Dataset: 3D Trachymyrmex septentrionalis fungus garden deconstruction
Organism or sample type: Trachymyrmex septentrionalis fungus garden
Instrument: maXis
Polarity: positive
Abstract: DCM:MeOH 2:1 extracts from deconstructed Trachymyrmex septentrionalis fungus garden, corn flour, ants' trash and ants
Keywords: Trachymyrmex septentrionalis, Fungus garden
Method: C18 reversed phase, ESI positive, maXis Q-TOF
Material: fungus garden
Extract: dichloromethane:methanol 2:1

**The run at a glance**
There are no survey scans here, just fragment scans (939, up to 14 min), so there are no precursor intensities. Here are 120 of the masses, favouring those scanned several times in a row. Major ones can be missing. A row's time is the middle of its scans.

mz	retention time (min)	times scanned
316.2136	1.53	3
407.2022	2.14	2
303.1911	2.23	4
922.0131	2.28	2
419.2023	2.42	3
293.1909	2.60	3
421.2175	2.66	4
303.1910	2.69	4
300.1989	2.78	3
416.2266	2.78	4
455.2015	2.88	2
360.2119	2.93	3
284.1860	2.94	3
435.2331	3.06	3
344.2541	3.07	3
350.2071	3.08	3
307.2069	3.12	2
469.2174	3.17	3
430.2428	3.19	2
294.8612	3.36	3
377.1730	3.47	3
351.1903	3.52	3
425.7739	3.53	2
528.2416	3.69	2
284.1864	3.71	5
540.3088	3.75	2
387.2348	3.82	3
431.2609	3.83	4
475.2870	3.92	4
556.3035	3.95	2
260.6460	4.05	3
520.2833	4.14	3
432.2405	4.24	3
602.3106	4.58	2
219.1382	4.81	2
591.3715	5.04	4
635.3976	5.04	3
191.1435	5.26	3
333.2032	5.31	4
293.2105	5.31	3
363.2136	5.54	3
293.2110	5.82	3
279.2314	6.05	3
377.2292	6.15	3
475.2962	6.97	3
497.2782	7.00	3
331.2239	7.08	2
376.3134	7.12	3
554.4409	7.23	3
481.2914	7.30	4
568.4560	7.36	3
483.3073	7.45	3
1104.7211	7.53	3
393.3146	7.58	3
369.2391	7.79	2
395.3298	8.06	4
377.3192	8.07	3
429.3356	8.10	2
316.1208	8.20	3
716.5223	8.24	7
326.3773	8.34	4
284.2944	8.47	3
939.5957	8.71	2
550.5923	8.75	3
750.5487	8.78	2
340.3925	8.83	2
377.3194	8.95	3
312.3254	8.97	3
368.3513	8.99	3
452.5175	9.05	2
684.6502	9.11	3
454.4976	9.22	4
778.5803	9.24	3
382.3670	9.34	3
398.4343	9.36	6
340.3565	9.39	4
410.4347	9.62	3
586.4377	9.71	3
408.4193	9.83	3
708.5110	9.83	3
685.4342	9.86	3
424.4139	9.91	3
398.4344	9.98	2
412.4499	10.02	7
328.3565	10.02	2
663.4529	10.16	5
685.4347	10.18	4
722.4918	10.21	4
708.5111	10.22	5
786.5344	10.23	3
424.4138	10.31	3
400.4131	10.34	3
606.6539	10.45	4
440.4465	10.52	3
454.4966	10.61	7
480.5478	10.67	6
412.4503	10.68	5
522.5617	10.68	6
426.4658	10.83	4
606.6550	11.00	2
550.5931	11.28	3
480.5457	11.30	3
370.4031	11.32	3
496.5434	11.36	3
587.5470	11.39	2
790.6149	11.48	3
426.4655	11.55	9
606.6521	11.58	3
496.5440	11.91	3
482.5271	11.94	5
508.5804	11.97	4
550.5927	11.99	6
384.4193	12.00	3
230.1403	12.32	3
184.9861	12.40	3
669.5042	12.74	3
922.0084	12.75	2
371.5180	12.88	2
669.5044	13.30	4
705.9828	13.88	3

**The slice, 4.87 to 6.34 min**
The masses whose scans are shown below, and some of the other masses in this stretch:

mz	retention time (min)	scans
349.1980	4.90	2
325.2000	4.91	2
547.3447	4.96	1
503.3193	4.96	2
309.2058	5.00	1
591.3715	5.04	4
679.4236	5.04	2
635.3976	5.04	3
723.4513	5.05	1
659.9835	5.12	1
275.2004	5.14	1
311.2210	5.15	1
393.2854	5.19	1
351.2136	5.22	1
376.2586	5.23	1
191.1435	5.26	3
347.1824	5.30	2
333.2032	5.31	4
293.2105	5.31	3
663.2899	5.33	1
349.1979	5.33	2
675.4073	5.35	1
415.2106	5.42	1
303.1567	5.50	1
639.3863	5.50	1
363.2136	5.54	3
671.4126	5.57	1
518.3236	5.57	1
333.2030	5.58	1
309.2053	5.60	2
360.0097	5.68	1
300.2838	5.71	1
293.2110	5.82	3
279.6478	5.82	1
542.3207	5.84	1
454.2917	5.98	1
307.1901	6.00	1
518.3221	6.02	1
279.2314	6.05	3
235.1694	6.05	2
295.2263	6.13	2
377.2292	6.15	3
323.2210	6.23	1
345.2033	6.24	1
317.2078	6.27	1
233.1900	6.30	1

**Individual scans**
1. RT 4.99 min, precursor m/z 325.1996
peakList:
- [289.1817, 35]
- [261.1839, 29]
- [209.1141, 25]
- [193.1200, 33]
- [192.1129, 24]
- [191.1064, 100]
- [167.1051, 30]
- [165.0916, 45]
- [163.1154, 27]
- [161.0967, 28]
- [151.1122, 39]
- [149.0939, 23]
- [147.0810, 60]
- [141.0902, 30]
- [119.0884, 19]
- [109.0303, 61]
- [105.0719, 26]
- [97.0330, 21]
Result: Best ion formula, uncertain: C18H29O5+. This scan alone may not settle the call.

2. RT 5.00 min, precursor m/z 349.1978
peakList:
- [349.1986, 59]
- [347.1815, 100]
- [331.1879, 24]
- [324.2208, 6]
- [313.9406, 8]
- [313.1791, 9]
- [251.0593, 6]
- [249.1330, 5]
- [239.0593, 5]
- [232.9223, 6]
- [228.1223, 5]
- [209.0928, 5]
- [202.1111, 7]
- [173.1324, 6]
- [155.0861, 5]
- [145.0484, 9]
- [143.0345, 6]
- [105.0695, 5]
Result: Best ion formula, uncertain: C18H30NaO5+. This spectrum alone may not be enough to confirm it.

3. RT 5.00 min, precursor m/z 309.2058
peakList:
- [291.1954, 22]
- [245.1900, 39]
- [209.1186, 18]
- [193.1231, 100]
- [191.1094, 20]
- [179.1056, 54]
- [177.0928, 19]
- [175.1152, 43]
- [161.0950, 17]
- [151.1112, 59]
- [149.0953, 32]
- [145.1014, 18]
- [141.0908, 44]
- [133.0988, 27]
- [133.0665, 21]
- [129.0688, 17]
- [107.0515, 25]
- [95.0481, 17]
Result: The ion is C18H29O4+. This scan alone may not settle the call.

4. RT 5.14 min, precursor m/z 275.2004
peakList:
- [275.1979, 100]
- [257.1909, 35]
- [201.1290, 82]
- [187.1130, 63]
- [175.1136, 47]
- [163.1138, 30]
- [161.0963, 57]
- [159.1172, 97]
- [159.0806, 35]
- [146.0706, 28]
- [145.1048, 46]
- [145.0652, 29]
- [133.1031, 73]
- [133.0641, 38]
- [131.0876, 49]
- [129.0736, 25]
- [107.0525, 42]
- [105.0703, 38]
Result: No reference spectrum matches. No confident formula. Precursor loses H2O to 257.1909. Small ions: 159.1172 C12H15+, 105.0703 C8H9+.

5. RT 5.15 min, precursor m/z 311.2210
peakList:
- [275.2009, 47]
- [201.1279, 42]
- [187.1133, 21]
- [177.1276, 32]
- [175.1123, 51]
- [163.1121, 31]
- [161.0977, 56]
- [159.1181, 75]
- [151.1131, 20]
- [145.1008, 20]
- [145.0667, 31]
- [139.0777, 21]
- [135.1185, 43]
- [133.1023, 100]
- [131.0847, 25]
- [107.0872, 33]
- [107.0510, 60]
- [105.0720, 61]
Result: The ion is C18H31O4+. This ion alone may not settle the call. Some main peaks are unassigned, so the spectrum may be mixed.

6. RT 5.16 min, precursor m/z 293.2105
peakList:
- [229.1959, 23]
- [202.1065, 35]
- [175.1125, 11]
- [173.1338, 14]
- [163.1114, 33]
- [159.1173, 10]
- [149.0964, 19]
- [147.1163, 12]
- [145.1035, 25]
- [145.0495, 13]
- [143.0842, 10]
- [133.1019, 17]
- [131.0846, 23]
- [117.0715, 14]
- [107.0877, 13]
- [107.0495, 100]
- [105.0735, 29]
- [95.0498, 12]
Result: C18H29O3+; most likely C18H28O3 as [M+H]+. No structure assigned. Estimated probability 0.77.
Fragment ions: 229.1959 = C17H25+ (loss of CH2O2 + H2O); 175.1125 = C12H15O+; 173.1338 = C13H17+; 163.1114 = C11H15O+; 159.1173 = C12H15+; 149.0964 = C10H13O+; 147.1163 = C11H15+; 133.1019 = C10H13+; 107.0495 = C7H7O+; 95.0498 = C6H7O+

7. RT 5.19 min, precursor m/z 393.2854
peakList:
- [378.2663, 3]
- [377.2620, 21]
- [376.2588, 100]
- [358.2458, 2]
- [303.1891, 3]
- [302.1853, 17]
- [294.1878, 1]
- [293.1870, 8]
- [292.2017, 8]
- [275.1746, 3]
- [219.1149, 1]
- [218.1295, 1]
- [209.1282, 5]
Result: Tentatively CC(C)(C)C(=O)Nc1cc(NC(=O)C(C)(C)C)cc(NC(=O)C(C)(C)C)c1 (C21H33N3O3, [M+NH4]+). Estimated probability 0.67. Likely class: Benzene and substituted derivatives.
Ranked candidates for C21H33N3O3 [M+NH4]+: CC(C)(C)C(=O)Nc1cc(NC(=O)C(C)(C)C)cc(NC(=O)C(C)(C)C)c1: 67%; N-[3,5-bis(2-methylbutanoylamino)phenyl]-2-methylbutanamide, CCC(C)C(=O)Nc1cc(NC(=O)C(C)CC)cc(NC(=O)C(C)CC)c1: 5%; other: 28%
Fragment ions: 376.2588 = C21H34N3O3+ (loss of NH3); 293.1870 = C16H25N2O3+; 292.2017 = C16H26N3O2+; 209.1282 = C11H17N2O2+

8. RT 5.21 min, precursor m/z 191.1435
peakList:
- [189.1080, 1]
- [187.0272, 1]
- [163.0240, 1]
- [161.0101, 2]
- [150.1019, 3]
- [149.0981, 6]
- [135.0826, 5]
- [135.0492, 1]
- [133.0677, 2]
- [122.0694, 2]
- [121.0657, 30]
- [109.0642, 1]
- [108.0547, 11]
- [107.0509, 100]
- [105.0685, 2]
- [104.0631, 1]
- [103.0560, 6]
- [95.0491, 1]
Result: Best ion formula, uncertain: C13H19O+. This spectrum alone may not be enough to confirm it. Some main peaks are unassigned, so the spectrum may be mixed.

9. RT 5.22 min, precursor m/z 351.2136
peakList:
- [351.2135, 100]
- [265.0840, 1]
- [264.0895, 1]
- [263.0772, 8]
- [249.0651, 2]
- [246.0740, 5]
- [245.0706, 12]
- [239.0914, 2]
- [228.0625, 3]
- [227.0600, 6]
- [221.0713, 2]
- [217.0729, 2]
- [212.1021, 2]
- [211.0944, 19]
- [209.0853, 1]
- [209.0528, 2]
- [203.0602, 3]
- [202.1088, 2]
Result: A weak lead: FA 18:2;O3, C18H32O5, [M+Na]+.

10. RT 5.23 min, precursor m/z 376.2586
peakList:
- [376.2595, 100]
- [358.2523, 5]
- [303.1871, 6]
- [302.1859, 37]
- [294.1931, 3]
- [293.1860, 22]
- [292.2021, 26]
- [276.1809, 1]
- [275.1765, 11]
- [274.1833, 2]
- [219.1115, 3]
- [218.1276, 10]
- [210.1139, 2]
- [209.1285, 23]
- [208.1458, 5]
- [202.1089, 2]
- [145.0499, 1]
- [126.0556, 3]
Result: Elutes with scan 7, and together they fit one molecule, C21H33N3O3, as [M+NH4]+ there and [M+H]+ here. Tentatively CC(C)(C)C(=O)Nc1cc(NC(=O)C(C)(C)C)cc(NC(=O)C(C)(C)C)c1 (C21H33N3O3, [M+H]+). Estimated probability 0.69. Likely class: Benzene and substituted derivatives.
Ranked candidates for C21H33N3O3 [M+H]+: CC(C)(C)C(=O)Nc1cc(NC(=O)C(C)(C)C)cc(NC(=O)C(C)(C)C)c1: 69%; other: 31%
Fragment ions: 376.2595 = C21H34N3O3+ (precursor); 358.2523 = C21H32N3O2+ (loss of H2O); 302.1859 = C17H24N3O2+ (loss of C4H10O); 293.1860 = C16H25N2O3+ (loss of C5H9N); 292.2021 = C16H26N3O2+ (loss of C5H8O); 275.1765 = C16H23N2O2+; 210.1139 = C11H16NO3+; 209.1285 = C11H17N2O2+; 208.1458 = C11H18N3O+; 126.0556 = C6H8NO2+

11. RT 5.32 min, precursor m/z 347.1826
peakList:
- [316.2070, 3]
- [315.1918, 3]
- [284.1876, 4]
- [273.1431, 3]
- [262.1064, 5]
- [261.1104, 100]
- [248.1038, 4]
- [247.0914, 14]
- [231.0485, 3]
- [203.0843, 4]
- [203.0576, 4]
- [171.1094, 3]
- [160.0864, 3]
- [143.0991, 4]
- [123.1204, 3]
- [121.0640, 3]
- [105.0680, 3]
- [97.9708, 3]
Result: Best ion formula, uncertain: C18H28NaO5+. This ion alone may not settle the call. Estimated probability 0.80.
Fragment ions: 261.1104 = C13H18NaO4+ (loss of C5H10O)

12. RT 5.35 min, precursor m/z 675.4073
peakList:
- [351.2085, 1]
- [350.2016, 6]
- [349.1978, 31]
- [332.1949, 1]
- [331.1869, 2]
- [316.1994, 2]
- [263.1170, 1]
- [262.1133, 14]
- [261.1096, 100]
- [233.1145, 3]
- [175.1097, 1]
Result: Best ion formula, uncertain: C36H60NaO10+. Estimated probability 0.87.
Fragment ions: 261.1096 = C13H18NaO4+

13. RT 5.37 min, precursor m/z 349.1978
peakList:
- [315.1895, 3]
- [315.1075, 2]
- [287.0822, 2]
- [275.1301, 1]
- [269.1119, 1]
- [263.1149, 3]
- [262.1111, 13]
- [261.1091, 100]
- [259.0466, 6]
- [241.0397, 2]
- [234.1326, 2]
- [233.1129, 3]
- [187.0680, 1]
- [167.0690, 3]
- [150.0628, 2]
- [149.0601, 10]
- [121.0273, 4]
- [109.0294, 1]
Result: Best ion formula, uncertain: C18H30NaO5+. This ion alone may not settle the call. Estimated probability 0.74.
Fragment ions: 261.1091 = C13H18NaO4+ (loss of C5H12O); 149.0601 = C9H9O2+

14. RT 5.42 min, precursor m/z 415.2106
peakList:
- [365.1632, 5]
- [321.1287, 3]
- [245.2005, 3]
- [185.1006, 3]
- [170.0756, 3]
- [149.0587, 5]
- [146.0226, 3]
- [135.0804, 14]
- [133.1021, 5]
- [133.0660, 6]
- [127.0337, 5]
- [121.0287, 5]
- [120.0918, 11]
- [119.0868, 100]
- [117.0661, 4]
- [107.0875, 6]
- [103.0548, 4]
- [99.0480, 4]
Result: C24H31O6+; most likely C24H30O6 as [M+H]+. No structure assigned. Estimated probability 0.80.
Ranked candidates: COCC(Cc1ccc(OC)c(OC)c1)C(COC)Cc1cc(OC)c2c(c1)OCO2 as [M+H-H2O]+: 13%; CCc1ccc(C2OC3COC(c4ccc(CC)cc4)OC3C(C(O)CO)O2)cc1 as [M+H]+: 7%; Dimethyldibenzylidene sorbitol, Cc1ccc(C2OC3COC(c4ccc(C)c(C)c4)OC3C(C(O)CO)O2)cc1C as [M+H]+: 4%; other: 76%
Fragment ions: 135.0804 = C9H11O+; 133.1021 = C10H13+; 133.0660 = C9H9O+; 121.0287 = C7H5O2+; 119.0868 = C9H11+

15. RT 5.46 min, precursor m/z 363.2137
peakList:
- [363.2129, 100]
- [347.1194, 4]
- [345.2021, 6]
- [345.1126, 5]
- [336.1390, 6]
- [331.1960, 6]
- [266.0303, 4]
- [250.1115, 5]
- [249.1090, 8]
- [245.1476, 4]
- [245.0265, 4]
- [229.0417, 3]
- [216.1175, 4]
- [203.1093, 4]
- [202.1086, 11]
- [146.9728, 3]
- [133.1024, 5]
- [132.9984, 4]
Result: Best ion formula, uncertain: C19H32NaO5+. This scan alone may not settle the call.

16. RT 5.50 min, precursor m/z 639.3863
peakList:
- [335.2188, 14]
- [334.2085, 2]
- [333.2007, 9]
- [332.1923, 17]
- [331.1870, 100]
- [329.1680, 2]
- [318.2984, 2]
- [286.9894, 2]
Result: Best ion formula, uncertain: C36H56NaO8+. This scan alone may not settle the call. Estimated probability 0.85.
Fragment ions: 335.2188 = C18H32NaO4+; 331.1870 = C18H28NaO4+

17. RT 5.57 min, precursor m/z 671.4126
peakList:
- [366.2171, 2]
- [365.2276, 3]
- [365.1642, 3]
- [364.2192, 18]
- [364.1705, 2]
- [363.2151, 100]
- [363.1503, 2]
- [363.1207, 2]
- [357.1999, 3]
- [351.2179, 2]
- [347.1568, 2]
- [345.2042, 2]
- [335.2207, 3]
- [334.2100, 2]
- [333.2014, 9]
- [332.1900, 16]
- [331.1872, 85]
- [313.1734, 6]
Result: Best ion formula, uncertain: C37H60NaO9+. Estimated probability 0.61.
Fragment ions: 363.2151 = C19H32NaO5+; 331.1872 = C18H28NaO4+

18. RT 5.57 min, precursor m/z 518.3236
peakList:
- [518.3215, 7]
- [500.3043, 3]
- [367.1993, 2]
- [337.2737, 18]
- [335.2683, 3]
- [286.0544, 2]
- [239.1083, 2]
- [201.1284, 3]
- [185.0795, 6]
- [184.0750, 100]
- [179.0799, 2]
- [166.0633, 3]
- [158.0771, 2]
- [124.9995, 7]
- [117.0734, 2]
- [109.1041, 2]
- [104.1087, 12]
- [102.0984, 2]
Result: LPC 18:3, C26H48NO7P, [M+H]+; lysophosphatidylcholine by its class-specific fragments.
Fragment ions: 518.3215 = C26H49NO7P+ (precursor); 337.2737 = C21H37O3+; 184.0750 = C5H15NO4P+; 124.9995 = C2H6O4P+

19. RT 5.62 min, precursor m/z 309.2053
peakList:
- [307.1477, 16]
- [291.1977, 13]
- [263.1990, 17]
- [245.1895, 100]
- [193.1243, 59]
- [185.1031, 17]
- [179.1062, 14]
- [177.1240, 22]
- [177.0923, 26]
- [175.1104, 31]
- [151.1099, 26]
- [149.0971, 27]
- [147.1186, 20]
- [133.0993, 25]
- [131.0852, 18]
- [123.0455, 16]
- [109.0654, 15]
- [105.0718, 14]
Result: The ion is C18H29O4+. Estimated probability 0.96.
Fragment ions: 291.1977 = C18H27O3+ (loss of H2O); 245.1895 = C17H25O+ (loss of CH2O2 + H2O); 193.1243 = C12H17O2+; 179.1062 = C11H15O2+; 177.0923 = C11H13O2+; 149.0971 = C10H13O+; 131.0852 = C10H11+; 123.0455 = C7H7O2+; 109.0654 = C7H9O+

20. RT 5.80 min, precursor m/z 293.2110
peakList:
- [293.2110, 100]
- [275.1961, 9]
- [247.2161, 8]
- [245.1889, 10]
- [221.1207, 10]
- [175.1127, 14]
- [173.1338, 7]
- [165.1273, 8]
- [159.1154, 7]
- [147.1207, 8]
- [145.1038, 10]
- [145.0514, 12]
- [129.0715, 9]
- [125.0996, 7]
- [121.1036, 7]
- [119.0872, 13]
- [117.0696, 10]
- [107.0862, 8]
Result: Best ion formula, uncertain: C18H29O3+. This scan alone may not settle the call.

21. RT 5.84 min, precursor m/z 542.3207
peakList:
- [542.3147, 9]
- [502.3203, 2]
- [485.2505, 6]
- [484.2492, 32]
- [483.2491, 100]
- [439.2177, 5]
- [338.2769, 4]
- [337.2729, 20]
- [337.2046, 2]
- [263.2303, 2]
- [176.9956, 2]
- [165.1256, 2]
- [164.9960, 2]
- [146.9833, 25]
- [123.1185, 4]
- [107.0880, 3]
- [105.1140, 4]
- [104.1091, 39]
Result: C26H50NNaO7P+; most likely C26H50NO7P as [M+Na]+. No structure assigned. Estimated probability 0.97. Likely class: Glycerophospholipids.
Fragment ions: 483.2491 = C23H41NaO7P+ (loss of C3H9N); 146.9833 = C2H5NaO4P+

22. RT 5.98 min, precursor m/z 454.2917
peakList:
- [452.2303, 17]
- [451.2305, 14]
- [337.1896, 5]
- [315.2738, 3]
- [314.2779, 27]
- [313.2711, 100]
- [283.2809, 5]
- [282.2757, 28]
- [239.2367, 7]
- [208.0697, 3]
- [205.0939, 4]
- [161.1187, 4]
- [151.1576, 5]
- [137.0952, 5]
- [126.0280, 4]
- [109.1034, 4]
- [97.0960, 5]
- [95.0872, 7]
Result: The ion is C21H45NO7P+. This scan alone may not settle the call.

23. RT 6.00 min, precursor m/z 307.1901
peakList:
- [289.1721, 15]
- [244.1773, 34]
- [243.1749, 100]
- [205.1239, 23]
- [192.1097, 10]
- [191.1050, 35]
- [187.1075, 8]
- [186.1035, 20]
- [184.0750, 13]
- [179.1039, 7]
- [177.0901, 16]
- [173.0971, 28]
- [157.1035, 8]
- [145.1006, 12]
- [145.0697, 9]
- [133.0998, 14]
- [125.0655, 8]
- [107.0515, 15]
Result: The ion is C18H27O4+. Estimated probability 0.91.
Fragment ions: 243.1749 = C17H23O+ (loss of CH2O2 + H2O); 205.1239 = C13H17O2+; 186.1035 = C13H14O+•; 173.0971 = C12H13O+; 145.1006 = C11H13+

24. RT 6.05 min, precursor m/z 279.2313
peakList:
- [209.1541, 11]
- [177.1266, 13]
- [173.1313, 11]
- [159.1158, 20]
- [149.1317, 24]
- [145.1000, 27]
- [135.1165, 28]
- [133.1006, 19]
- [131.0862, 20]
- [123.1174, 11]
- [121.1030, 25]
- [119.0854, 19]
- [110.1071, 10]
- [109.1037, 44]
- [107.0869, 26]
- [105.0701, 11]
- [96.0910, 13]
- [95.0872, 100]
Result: The ion is C18H31O2+. This scan alone may not settle the call.

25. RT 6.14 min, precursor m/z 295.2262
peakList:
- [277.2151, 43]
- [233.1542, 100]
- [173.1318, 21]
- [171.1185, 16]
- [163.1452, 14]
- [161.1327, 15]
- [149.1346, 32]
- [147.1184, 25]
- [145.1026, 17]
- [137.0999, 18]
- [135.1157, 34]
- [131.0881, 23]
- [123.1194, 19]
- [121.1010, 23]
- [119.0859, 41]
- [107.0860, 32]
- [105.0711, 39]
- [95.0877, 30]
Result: The ion is C18H31O3+. Estimated probability 0.99.
Fragment ions: 233.1542 = C15H21O2+; 161.1327 = C12H17+; 147.1184 = C11H15+; 145.1026 = C11H13+; 121.1010 = C9H13+; 119.0859 = C9H11+; 107.0860 = C8H11+; 105.0711 = C8H9+

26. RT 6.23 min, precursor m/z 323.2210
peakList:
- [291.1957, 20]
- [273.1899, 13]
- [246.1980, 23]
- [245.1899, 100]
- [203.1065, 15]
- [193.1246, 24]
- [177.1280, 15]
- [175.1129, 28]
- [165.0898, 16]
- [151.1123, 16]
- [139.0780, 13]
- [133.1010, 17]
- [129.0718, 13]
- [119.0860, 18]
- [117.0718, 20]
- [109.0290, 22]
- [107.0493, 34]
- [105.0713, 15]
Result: C19H31O4+; most likely C19H30O4 as [M+H]+. No structure assigned. Estimated probability 0.77.
Fragment ions: 291.1957 = C18H27O3+ (loss of CH4O); 246.1980 = C17H26O+•; 245.1899 = C17H25O+ (loss of C2H6O3); 177.1280 = C12H17O+; 175.1129 = C12H15O+; 151.1123 = C10H15O+; 133.1010 = C10H13+; 119.0860 = C9H11+; 109.0290 = C6H5O2+; 107.0493 = C7H7O+; 105.0713 = C8H9+

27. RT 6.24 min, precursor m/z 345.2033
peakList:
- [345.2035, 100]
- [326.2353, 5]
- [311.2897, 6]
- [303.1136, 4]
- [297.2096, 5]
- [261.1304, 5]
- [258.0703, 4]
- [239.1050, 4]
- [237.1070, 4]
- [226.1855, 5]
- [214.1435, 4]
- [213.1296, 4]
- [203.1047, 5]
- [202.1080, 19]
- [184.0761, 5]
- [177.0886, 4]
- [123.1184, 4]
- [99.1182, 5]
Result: Comes out with scan 26, and the two masses fit one molecule, C19H30O4, as [M+H]+ there and [M+Na]+ here. The ion is then C19H30NaO4+.

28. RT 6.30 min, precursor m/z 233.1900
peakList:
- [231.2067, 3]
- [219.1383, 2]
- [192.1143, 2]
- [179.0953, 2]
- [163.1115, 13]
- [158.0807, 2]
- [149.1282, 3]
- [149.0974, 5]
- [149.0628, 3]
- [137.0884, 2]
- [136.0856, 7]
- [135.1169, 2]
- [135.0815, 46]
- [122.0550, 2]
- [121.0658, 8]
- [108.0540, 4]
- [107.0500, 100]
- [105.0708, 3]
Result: The ion is C16H25O+. Estimated probability 1.00.
Fragment ions: 163.1115 = C11H15O+ (loss of C5H10); 149.0974 = C10H13O+ (loss of C6H12); 135.0815 = C9H11O+ (loss of C7H14); 121.0658 = C8H9O+; 107.0500 = C7H7O+

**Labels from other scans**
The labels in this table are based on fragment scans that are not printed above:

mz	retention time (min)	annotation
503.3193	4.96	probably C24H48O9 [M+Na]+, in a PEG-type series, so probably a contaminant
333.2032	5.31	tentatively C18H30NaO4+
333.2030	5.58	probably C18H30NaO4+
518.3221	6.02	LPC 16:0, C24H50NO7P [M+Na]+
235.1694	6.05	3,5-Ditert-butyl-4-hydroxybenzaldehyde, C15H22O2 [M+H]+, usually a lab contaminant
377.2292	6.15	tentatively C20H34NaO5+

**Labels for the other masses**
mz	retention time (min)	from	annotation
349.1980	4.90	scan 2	tentatively C18H30NaO5+
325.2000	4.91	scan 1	tentatively C18H29O5+
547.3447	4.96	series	probably a PEG-type polymer or detergent, one of a series with steps of C2H4O
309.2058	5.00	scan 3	probably C18H29O4+
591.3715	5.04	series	probably a PEG-type polymer or detergent, one of a series with steps of C2H4O
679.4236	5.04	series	probably a PEG-type polymer or detergent, one of a series with steps of C2H4O
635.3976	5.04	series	probably a PEG-type polymer or detergent, one of a series with steps of C2H4O
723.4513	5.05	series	probably a PEG-type polymer or detergent, one of a series with steps of C2H4O
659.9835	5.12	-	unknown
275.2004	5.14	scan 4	unknown
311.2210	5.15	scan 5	probably C18H31O4+ (the spectrum may be mixed)
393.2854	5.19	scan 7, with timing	probably [M+NH4]+ of the molecule that gives 376.2586 (C21H33N3O3), usually a lab contaminant
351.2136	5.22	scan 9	tentatively FA 18:2;O3, C18H32O5 [M+Na]+
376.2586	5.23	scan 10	tentatively CC(C)(C)C(=O)Nc1cc(NC(=O)C(C)(C)C)cc(NC(=O)C(C)(C)C)c1, C21H33N3O3 [M+H]+, usually a lab contaminant
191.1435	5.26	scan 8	tentatively C13H19O+ (the spectrum may be mixed)
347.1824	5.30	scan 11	tentatively C18H28NaO5+
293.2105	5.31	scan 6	probably C18H28O3 [M+H]+
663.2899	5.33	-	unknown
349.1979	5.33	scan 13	tentatively C18H30NaO5+
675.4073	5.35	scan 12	tentatively C36H60NaO10+
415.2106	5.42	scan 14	probably C24H30O6 [M+H]+
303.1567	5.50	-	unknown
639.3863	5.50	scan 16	tentatively C36H56NaO8+
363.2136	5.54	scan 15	tentatively C19H32NaO5+
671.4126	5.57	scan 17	tentatively C37H60NaO9+
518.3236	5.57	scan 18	LPC 18:3, C26H48NO7P [M+H]+
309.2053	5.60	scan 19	C18H29O4+
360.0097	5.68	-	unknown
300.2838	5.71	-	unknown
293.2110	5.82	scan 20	tentatively C18H29O3+
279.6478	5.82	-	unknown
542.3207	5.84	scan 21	probably C26H50NO7P [M+Na]+
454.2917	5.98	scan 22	probably C21H45NO7P+
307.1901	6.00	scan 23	C18H27O4+
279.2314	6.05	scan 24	probably C18H31O2+
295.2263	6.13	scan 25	C18H31O3+
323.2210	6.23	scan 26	probably C19H30O4 [M+H]+
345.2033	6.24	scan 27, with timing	probably [M+Na]+ of the molecule that gives 323.2210 (C19H30O4)
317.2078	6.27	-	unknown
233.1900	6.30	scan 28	C16H25O+

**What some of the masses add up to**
- At 5.23 min, 2 masses probably come from one molecule, tentatively CC(C)(C)C(=O)Nc1cc(NC(=O)C(C)(C)C)cc(NC(=O)C(C)(C)C)c1 (C21H33N3O3), usually a lab contaminant: 376.2586 [M+H]+ and 393.2854 [M+NH4]+.
- At 6.23 min, 2 masses probably come from one molecule, C19H30O4: 323.2210 [M+H]+ and 345.2033 [M+Na]+.